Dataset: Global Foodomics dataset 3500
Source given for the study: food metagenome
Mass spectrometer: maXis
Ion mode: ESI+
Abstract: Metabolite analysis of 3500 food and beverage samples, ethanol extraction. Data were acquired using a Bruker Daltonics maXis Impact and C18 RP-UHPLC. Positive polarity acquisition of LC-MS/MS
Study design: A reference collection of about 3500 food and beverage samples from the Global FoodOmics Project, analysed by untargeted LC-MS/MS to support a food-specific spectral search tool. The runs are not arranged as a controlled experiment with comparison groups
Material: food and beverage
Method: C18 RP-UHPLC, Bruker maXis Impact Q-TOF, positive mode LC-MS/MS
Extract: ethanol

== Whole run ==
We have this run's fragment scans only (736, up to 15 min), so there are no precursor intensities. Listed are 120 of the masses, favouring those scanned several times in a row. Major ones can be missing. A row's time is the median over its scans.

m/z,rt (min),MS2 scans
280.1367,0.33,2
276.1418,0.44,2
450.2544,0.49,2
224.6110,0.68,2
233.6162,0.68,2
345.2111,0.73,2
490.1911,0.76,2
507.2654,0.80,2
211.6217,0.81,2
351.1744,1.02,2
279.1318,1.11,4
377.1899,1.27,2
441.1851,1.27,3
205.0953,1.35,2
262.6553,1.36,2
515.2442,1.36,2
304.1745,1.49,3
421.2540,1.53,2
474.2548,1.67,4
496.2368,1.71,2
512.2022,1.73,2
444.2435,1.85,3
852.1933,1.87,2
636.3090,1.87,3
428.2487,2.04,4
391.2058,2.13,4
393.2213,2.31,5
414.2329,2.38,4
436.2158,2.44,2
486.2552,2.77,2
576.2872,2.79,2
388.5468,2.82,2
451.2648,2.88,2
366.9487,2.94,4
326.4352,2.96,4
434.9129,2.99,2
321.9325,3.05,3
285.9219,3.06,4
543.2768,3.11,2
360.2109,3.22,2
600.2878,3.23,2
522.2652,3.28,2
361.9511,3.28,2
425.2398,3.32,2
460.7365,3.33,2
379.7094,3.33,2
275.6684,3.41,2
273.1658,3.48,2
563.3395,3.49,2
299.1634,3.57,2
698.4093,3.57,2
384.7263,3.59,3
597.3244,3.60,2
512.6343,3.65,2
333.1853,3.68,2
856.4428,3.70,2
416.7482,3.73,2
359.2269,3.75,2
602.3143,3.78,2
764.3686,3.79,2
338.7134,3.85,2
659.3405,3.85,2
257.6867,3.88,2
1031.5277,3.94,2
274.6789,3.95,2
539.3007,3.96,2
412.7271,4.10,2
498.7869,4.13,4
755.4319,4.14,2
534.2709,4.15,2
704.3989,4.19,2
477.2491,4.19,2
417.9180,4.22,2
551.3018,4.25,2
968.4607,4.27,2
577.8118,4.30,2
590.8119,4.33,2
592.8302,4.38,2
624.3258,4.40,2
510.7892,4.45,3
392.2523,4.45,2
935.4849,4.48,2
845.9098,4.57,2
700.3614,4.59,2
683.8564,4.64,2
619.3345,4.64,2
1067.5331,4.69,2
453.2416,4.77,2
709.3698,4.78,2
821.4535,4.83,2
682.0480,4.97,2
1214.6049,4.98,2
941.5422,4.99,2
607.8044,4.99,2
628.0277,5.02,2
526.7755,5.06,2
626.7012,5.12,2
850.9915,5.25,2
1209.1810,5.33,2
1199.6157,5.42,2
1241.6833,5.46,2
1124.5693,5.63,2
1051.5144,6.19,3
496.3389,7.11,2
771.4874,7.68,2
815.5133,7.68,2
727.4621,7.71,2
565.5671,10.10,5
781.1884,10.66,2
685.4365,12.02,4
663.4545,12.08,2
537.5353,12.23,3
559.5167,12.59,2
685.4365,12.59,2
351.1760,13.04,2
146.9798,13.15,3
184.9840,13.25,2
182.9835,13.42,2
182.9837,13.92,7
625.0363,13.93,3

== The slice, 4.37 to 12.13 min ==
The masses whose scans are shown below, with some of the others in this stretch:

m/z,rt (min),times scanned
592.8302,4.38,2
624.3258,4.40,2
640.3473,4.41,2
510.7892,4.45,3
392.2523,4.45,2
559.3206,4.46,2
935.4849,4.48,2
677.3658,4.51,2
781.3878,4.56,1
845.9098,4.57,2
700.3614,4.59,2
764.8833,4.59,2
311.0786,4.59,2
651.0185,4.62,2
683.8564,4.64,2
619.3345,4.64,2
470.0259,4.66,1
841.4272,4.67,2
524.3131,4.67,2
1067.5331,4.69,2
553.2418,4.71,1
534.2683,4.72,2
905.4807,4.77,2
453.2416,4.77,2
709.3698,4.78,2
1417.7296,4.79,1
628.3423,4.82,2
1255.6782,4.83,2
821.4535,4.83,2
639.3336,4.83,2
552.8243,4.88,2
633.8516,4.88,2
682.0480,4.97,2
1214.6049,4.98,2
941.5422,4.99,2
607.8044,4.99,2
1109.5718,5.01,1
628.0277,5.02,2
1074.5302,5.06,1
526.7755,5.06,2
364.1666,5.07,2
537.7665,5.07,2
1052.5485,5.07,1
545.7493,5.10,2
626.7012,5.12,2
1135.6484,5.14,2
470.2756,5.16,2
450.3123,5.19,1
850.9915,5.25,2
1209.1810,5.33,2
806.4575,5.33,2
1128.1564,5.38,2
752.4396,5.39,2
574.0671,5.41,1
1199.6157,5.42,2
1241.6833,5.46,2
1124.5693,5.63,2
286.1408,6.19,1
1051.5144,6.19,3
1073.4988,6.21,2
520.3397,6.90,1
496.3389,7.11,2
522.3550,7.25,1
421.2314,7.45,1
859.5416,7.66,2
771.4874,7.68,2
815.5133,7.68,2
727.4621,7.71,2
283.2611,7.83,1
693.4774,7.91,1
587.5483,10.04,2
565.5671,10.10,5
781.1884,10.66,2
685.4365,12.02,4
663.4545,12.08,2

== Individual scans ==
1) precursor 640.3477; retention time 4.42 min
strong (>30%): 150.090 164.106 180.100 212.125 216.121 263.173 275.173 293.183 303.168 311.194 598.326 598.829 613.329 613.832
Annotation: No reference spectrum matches. No confident formula.

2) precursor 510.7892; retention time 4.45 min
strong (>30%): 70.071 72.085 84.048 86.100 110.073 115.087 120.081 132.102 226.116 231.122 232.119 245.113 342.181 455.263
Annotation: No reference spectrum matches. No confident formula. Small ions: 115.087 C5H11N2O+.

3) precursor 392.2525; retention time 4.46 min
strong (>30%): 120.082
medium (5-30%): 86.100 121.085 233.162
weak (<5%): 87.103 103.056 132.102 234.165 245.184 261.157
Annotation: Tentatively Phe-Leu-Ile, CCC(C)C(NC(=O)C(CC(C)C)NC(=O)C(N)Cc1ccccc1)C(=O)O or a related isomer (C21H33N3O4, [M+H]+). Class: Polypeptides.
Annotated peaks:
  m/z 120.082 C8H10N+
  m/z 245.184 C12H25N2O3+

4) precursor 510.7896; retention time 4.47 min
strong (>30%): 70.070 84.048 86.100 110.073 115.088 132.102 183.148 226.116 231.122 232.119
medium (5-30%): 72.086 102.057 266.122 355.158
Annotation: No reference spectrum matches. No confident formula. Small ions: 115.088 C5H11N2O+, 102.057 C4H8NO2+.

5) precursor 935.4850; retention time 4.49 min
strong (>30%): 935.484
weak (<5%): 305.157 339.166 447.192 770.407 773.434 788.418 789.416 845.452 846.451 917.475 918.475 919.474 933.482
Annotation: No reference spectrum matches. No confident formula. Neutral losses: H2O to 917.475, C6H10O5 to 773.434.

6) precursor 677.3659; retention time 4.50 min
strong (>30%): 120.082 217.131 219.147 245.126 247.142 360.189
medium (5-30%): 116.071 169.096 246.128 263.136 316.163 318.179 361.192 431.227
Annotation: Likely CC(NC(=O)C(NC(=O)C(N)Cc1ccccc1)C(C)C)C(=O)N1CCCC1C(=O)NC(Cc1ccccc1)C(=O)N1CCCC1C(=O)O or a close isomer (C36H48N6O7, [M+H]+). Class: Polypeptides.
Annotated peaks:
  m/z 116.071 C5H10NO2+
  m/z 120.082 C8H10N+

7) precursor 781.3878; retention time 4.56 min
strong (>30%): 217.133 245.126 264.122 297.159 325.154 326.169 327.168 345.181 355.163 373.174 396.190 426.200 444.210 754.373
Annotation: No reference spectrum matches. No confident formula.

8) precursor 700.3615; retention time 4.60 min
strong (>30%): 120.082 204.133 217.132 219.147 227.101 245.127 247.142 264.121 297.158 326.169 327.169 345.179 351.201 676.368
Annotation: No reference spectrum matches. No confident formula.

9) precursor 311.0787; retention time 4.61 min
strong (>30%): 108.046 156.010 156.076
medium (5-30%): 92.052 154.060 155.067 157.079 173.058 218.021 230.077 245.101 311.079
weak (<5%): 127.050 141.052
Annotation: Likely Sulfadimethoxine, COc1cc(NS(=O)(=O)c2ccc(N)cc2)nc(OC)n1 (C12H14N4O4S, [M+H]+). Class: Benzene and substituted derivatives.
Possible structures for C12H14N4O4S [M+H]+ (probability):
  Sulfadimethoxine, COc1cc(NS(=O)(=O)c2ccc(N)cc2)nc(OC)n1, p=79%
  sulphamoprine, COc1cc(OC)nc(NS(=O)(=O)c2ccc(N)cc2)n1, p=9%
  Sulfadoxine, COc1ncnc(NS(=O)(=O)c2ccc(N)cc2)c1OC, p=5%
  something else, p=7%
Annotated peaks:
  m/z 92.052 C3H10NS+
  m/z 154.060 C6H8N3O2+
  m/z 156.076 C6H10N3O2+
  m/z 173.058 C6H9N2O4+
  m/z 245.101 C12H13N4O2+
  m/z 311.079 C12H15N4O4S+ (precursor)

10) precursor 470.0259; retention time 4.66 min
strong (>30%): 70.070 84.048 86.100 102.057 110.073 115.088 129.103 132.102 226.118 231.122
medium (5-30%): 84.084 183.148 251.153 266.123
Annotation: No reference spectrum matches. No confident formula. Small ions: 115.088 C5H11N2O+.

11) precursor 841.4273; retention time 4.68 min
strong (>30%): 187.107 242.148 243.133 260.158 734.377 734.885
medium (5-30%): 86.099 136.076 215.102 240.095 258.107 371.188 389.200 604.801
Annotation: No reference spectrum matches. No confident formula.

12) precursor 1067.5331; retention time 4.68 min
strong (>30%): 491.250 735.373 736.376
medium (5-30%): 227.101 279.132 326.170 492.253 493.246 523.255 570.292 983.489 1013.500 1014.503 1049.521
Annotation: Tentatively Tomatoside A, CC(CCC1(O)OC2CC3C4CCC5CC(OC6OC(CO)C(OC7OC(CO)C(O)C(O)C7OC7OC(CO)C(O)C(O)C7O)C(O)C6O)CCC5(C)C4CCC3(C)C2C1C)COC1OC(CO)C(O)C(O)C1O or a related isomer (C51H86O24, [M+H-H2O]+). The selected precursor is its M+2 isotope peak.

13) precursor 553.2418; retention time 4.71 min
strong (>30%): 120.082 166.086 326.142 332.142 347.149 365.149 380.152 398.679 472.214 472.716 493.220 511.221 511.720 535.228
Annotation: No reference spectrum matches. No confident formula.

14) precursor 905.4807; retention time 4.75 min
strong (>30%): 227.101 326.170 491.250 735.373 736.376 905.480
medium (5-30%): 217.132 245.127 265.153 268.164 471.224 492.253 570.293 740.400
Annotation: Tentatively CC(NC(=O)C(N)C(C)C)C(=O)N1CCCC1C(=O)NC(Cc1ccccc1)C(=O)N1CCCC1C(=O)NC(CCC(=O)O)C(=O)NC(C(=O)NC(Cc1ccccc1)C(=O)O)C(C)C or a related isomer (C46H64N8O11, [M+H]+). A better scan would help confirm this.

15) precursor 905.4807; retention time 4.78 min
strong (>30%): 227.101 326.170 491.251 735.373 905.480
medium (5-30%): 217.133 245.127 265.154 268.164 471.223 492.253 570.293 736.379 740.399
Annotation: Ion formula probably C46H65N8O11+. A better scan would help confirm this.
Possible structures for C46H64N8O11 [M+H]+ (probability):
  CC(NC(=O)C(N)C(C)C)C(=O)N1CCCC1C(=O)NC(Cc1ccccc1)C(=O)N1CCCC1C(=O)NC(CCC(=O)O)C(=O)NC(C(=O)NC(Cc1ccccc1)C(=O)O)C(C)C, p=48%
  something else, p=52%

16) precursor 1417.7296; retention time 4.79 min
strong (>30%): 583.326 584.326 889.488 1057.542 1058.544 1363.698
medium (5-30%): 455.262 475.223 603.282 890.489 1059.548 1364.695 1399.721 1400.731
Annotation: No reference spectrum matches. No confident formula. Neutral losses: H2O to 1399.721, 3 H2O to 1363.698.

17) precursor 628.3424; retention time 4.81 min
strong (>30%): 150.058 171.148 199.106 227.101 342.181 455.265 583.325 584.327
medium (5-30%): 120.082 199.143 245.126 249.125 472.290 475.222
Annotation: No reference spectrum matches. No confident formula. Neutral losses: CH3NO to 583.325.

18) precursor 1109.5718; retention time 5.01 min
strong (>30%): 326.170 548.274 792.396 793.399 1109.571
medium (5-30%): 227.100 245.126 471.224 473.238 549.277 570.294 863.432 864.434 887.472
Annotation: Ion formula probably C57H77N10O13+.
Possible structures for C57H76N10O13 [M+H]+ (probability):
  CC(NC(=O)C(NC(=O)C(N)Cc1ccccc1)C(C)C)C(=O)N1CCCC1C(=O)NC(Cc1ccccc1)C(=O)N1CCCC1C(=O)NC(CCC(=O)O)C(=O)NC(C(=O)NC(Cc1ccccc1)C(=O)NCC(=O)O)C(C)C, p=15%
  something else, p=85%

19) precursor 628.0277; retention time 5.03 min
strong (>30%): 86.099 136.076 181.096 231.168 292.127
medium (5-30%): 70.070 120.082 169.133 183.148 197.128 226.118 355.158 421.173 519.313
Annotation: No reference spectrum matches. No confident formula.

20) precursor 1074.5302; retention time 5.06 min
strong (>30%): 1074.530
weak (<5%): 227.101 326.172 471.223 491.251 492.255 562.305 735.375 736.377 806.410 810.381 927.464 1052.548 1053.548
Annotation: Tentatively CC(NC(=O)C(NC(=O)C(N)Cc1ccccc1)C(C)C)C(=O)N1CCCC1C(=O)NC(Cc1ccccc1)C(=O)N1CCCC1C(=O)NC(CCC(=O)O)C(=O)NC(C(=O)NC(Cc1ccccc1)C(=O)O)C(C)C or a related isomer (C55H73N9O12, [M+Na]+). This ion alone may not settle the call.

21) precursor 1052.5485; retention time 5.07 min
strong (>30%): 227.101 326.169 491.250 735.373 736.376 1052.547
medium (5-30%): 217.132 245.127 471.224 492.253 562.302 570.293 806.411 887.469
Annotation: Comes out with scan 20, and together they fit one molecule, C55H73N9O12, as [M+Na]+ there and [M+H]+ here. Tentatively CC(NC(=O)C(NC(=O)C(N)Cc1ccccc1)C(C)C)C(=O)N1CCCC1C(=O)NC(Cc1ccccc1)C(=O)N1CCCC1C(=O)NC(CCC(=O)O)C(=O)NC(C(=O)NC(Cc1ccccc1)C(=O)O)C(C)C or a related isomer (C55H73N9O12, [M+H]+). Class: Carboxylic acids and derivatives. A better scan would help confirm this.

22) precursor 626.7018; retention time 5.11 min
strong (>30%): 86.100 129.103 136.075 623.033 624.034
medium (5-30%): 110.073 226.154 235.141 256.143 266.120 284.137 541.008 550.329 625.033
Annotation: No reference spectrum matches. No confident formula.

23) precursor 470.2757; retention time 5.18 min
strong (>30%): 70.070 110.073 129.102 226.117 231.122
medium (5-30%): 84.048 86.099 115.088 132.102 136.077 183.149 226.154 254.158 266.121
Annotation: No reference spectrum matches. No confident formula. Small ions: 115.088 C5H11N2O+.

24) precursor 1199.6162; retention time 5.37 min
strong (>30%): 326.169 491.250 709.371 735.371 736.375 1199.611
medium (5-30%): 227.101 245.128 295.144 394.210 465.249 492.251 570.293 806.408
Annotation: Ion formula probably C64H83N10O13+.
Possible structures for C64H82N10O13 [M+H]+ (probability):
  CC(NC(=O)C(NC(=O)C(Cc1ccccc1)NC(=O)C(N)Cc1ccccc1)C(C)C)C(=O)N1CCCC1C(=O)NC(Cc1ccccc1)C(=O)N1CCCC1C(=O)NC(CCC(=O)O)C(=O)NC(C(=O)NC(Cc1ccccc1)C(=O)O)C(C)C (in silico), p=11%
  something else, p=89%

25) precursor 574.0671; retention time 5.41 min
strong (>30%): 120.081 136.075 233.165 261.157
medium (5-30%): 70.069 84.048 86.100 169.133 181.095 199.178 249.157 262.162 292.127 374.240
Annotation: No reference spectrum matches. No confident formula.

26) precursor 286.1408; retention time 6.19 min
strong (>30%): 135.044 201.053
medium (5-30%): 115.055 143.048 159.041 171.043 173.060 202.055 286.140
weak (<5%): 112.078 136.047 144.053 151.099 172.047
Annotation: Composition C17H20NO3+; not identified further. Class: Benzodioxoles.
Annotated peaks:
  m/z 115.055 C9H7+
  m/z 135.044 C8H7O2+
  m/z 143.048 C10H7O+
  m/z 171.043 C11H7O2+
  m/z 173.060 C11H9O2+
  m/z 201.053 C12H9O3+

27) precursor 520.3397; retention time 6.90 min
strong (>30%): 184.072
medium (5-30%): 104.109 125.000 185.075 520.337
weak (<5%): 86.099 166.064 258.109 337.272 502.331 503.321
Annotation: [M+H]+ of LPC 18:2, C26H50NO7P; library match, given at the level the spectrum supports. (lysophosphatidylcholine).
Annotated peaks:
  m/z 125.000 C2H6O4P+
  m/z 184.072 C5H15NO4P+
  m/z 502.331 C26H49NO6P+
  m/z 520.337 C26H51NO7P+ (precursor)

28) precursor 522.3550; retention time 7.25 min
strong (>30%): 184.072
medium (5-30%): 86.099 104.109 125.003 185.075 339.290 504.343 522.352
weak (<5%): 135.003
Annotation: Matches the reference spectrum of LPC 18:1: C26H52NO7P, ion [M+H]+. Compound class: lysophosphatidylcholine.
Annotated peaks:
  m/z 184.072 C5H15NO4P+
  m/z 339.290 C21H39O3+
  m/z 504.343 C26H51NO6P+
  m/z 522.352 C26H53NO7P+ (precursor)

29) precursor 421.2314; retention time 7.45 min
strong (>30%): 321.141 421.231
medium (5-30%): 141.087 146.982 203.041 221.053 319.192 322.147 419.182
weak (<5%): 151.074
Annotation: Ion C18H39NaO7P+, likely [M+Na]+ of C18H39O7P; structure open. Class: Organic phosphoric acids and derivatives.
Possible structures for C18H39O7P [M+Na]+ (probability):
  Tri(butoxyethyl)phosphate, CCCCOCCOP(=O)(OCCOCCCC)OCCOCCCC, p=17%
  something else, p=83%
Annotated peaks:
  m/z 141.087 C6H14NaO2+
  m/z 146.982 C2H5NaO4P+
  m/z 321.141 C12H27NaO6P+
  m/z 421.231 C18H39NaO7P+ (precursor)

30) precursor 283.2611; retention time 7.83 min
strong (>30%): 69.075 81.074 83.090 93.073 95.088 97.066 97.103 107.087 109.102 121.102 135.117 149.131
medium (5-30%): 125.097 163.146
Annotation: Composition C18H35O2+; not identified further. Class: Fatty Acyls.
Annotated peaks:
  m/z 97.066 C6H9O+
  m/z 107.087 C8H11+
  m/z 109.102 C8H13+
  m/z 121.102 C9H13+
  m/z 125.097 C8H13O+
  m/z 135.117 C10H15+
  m/z 149.131 C11H17+

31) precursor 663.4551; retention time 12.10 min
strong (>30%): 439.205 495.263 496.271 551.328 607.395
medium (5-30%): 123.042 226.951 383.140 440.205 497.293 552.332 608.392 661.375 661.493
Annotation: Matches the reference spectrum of Tris(2,4-di-tert-butylphenyl)phosphate. Formula C42H63O4P, ion [M+H]+, structure c1c(C(C)(C)C)ccc(OP(=O)(Oc2ccc(C(C)(C)C)cc2C(C)(C)C)Oc2ccc(C(C)(C)C)cc2C(C)(C)C)c1C(C)(C)C. Compound class: Organic phosphoric acids and derivatives.
Annotated peaks:
  m/z 383.140 C22H24O4P+
  m/z 439.205 C26H32O4P+
  m/z 495.263 C30H40O4P+
  m/z 551.328 C34H48O4P+
  m/z 607.395 C38H56O4P+

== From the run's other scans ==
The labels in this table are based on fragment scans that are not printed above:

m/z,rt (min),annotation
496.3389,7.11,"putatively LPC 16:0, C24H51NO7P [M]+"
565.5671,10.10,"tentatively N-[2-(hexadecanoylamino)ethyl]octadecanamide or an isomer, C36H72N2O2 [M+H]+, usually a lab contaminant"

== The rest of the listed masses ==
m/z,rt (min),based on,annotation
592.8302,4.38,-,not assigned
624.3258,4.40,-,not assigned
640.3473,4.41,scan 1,not assigned
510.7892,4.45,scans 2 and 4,not assigned
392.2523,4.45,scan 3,"tentatively Phe-Leu-Ile or an isomer, C21H33N3O4 [M+H]+"
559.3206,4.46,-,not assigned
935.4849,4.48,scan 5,not assigned
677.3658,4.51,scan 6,"likely CC(NC(=O)C(NC(=O)C(N)Cc1ccccc1)C(C)C)C(=O)N1CCCC1C(=O)NC(Cc1ccccc1)C(=O)N1CCCC1C(=O)O or an isomer, C36H48N6O7 [M+H]+"
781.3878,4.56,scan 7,not assigned
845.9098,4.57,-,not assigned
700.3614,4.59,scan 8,not assigned
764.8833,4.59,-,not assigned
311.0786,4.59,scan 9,"likely Sulfadimethoxine, C12H14N4O4S [M+H]+, often an added standard"
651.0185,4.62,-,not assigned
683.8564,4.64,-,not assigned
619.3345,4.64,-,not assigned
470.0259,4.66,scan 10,not assigned
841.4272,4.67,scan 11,not assigned
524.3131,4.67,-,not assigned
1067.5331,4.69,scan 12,perhaps an isotope peak of C51H85O23+
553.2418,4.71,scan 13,not assigned
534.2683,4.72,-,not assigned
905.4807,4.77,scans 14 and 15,"tentatively CC(NC(=O)C(N)C(C)C)C(=O)N1CCCC1C(=O)NC(Cc1ccccc1)C(=O)N1CCCC1C(=O)NC(CCC(=O)O)C(=O)NC(C(=O)NC(Cc1ccccc1)C(=O)O)C(C)C or an isomer, C46H64N8O11 [M+H]+"
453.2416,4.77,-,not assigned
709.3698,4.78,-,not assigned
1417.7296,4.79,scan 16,not assigned
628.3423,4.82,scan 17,not assigned
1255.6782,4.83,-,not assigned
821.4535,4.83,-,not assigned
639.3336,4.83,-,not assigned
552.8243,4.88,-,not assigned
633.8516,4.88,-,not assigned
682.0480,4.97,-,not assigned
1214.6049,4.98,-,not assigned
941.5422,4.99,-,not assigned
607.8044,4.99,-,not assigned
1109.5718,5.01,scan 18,tentatively C57H77N10O13+
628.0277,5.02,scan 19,not assigned
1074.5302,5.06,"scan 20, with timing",probably [M+Na]+ of the molecule that gives 1052.5485 (C55H73N9O12)
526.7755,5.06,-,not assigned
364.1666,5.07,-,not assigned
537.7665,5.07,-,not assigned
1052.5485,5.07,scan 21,"tentatively CC(NC(=O)C(NC(=O)C(N)Cc1ccccc1)C(C)C)C(=O)N1CCCC1C(=O)NC(Cc1ccccc1)C(=O)N1CCCC1C(=O)NC(CCC(=O)O)C(=O)NC(C(=O)NC(Cc1ccccc1)C(=O)O)C(C)C or an isomer, C55H73N9O12 [M+H]+"
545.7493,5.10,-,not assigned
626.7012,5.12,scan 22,not assigned
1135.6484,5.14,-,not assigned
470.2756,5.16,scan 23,not assigned
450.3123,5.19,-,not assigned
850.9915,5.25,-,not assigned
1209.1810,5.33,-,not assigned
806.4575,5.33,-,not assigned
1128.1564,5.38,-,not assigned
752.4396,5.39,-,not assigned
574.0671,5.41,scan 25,not assigned
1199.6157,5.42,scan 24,tentatively C64H83N10O13+
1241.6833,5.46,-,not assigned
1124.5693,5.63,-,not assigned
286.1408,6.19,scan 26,C17H20NO3+
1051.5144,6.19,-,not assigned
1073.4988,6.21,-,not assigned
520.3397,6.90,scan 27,"putatively LPC 18:2, C26H50NO7P [M+H]+"
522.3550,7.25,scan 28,"putatively LPC 18:1, C26H52NO7P [M+H]+"
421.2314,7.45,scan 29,probably C18H39O7P [M+Na]+
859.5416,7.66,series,"likely an ethoxylated polymer, in a series with steps of C2H4O"
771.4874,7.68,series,"likely an ethoxylated polymer, in a series with steps of C2H4O"
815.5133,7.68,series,"likely an ethoxylated polymer, in a series with steps of C2H4O"
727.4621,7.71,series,"likely an ethoxylated polymer, in a series with steps of C2H4O"
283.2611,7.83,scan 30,C18H35O2+
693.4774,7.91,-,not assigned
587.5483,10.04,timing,"probably [M+Na]+ of the molecule that gives 565.5671 (tentatively N-[2-(hexadecanoylamino)ethyl]octadecanamide or an isomer), usually a lab contaminant"
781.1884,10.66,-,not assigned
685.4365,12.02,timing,"probably [M+Na]+ of the molecule that gives 663.4545 (putatively Tris(2,4-di-tert-butylphenyl)phosphate), usually a lab contaminant"
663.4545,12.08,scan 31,"putatively Tris(2,4-di-tert-butylphenyl)phosphate, C42H63O4P [M+H]+, usually a lab contaminant"

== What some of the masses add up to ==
- At 5.07 min, 2 masses probably come from one molecule, tentatively CC(NC(=O)C(NC(=O)C(N)Cc1ccccc1)C(C)C)C(=O)N1CCCC1C(=O)NC(Cc1ccccc1)C(=O)N1CCCC1C(=O)NC(CCC(=O)O)C(=O)NC(C(=O)NC(Cc1ccccc1)C(=O)O)C(C)C or an isomer (C55H73N9O12): 1052.5485 [M+H]+ and 1074.5302 [M+Na]+.
- At 10.10 min, 2 masses probably come from one molecule, tentatively N-[2-(hexadecanoylamino)ethyl]octadecanamide or an isomer (C36H72N2O2), usually a lab contaminant: 565.5671 [M+H]+ and 587.5483 [M+Na]+.
- At 12.08 min, 2 masses probably come from one molecule, putatively Tris(2,4-di-tert-butylphenyl)phosphate (C42H63O4P), usually a lab contaminant: 663.4545 [M+H]+ and 685.4365 [M+Na]+.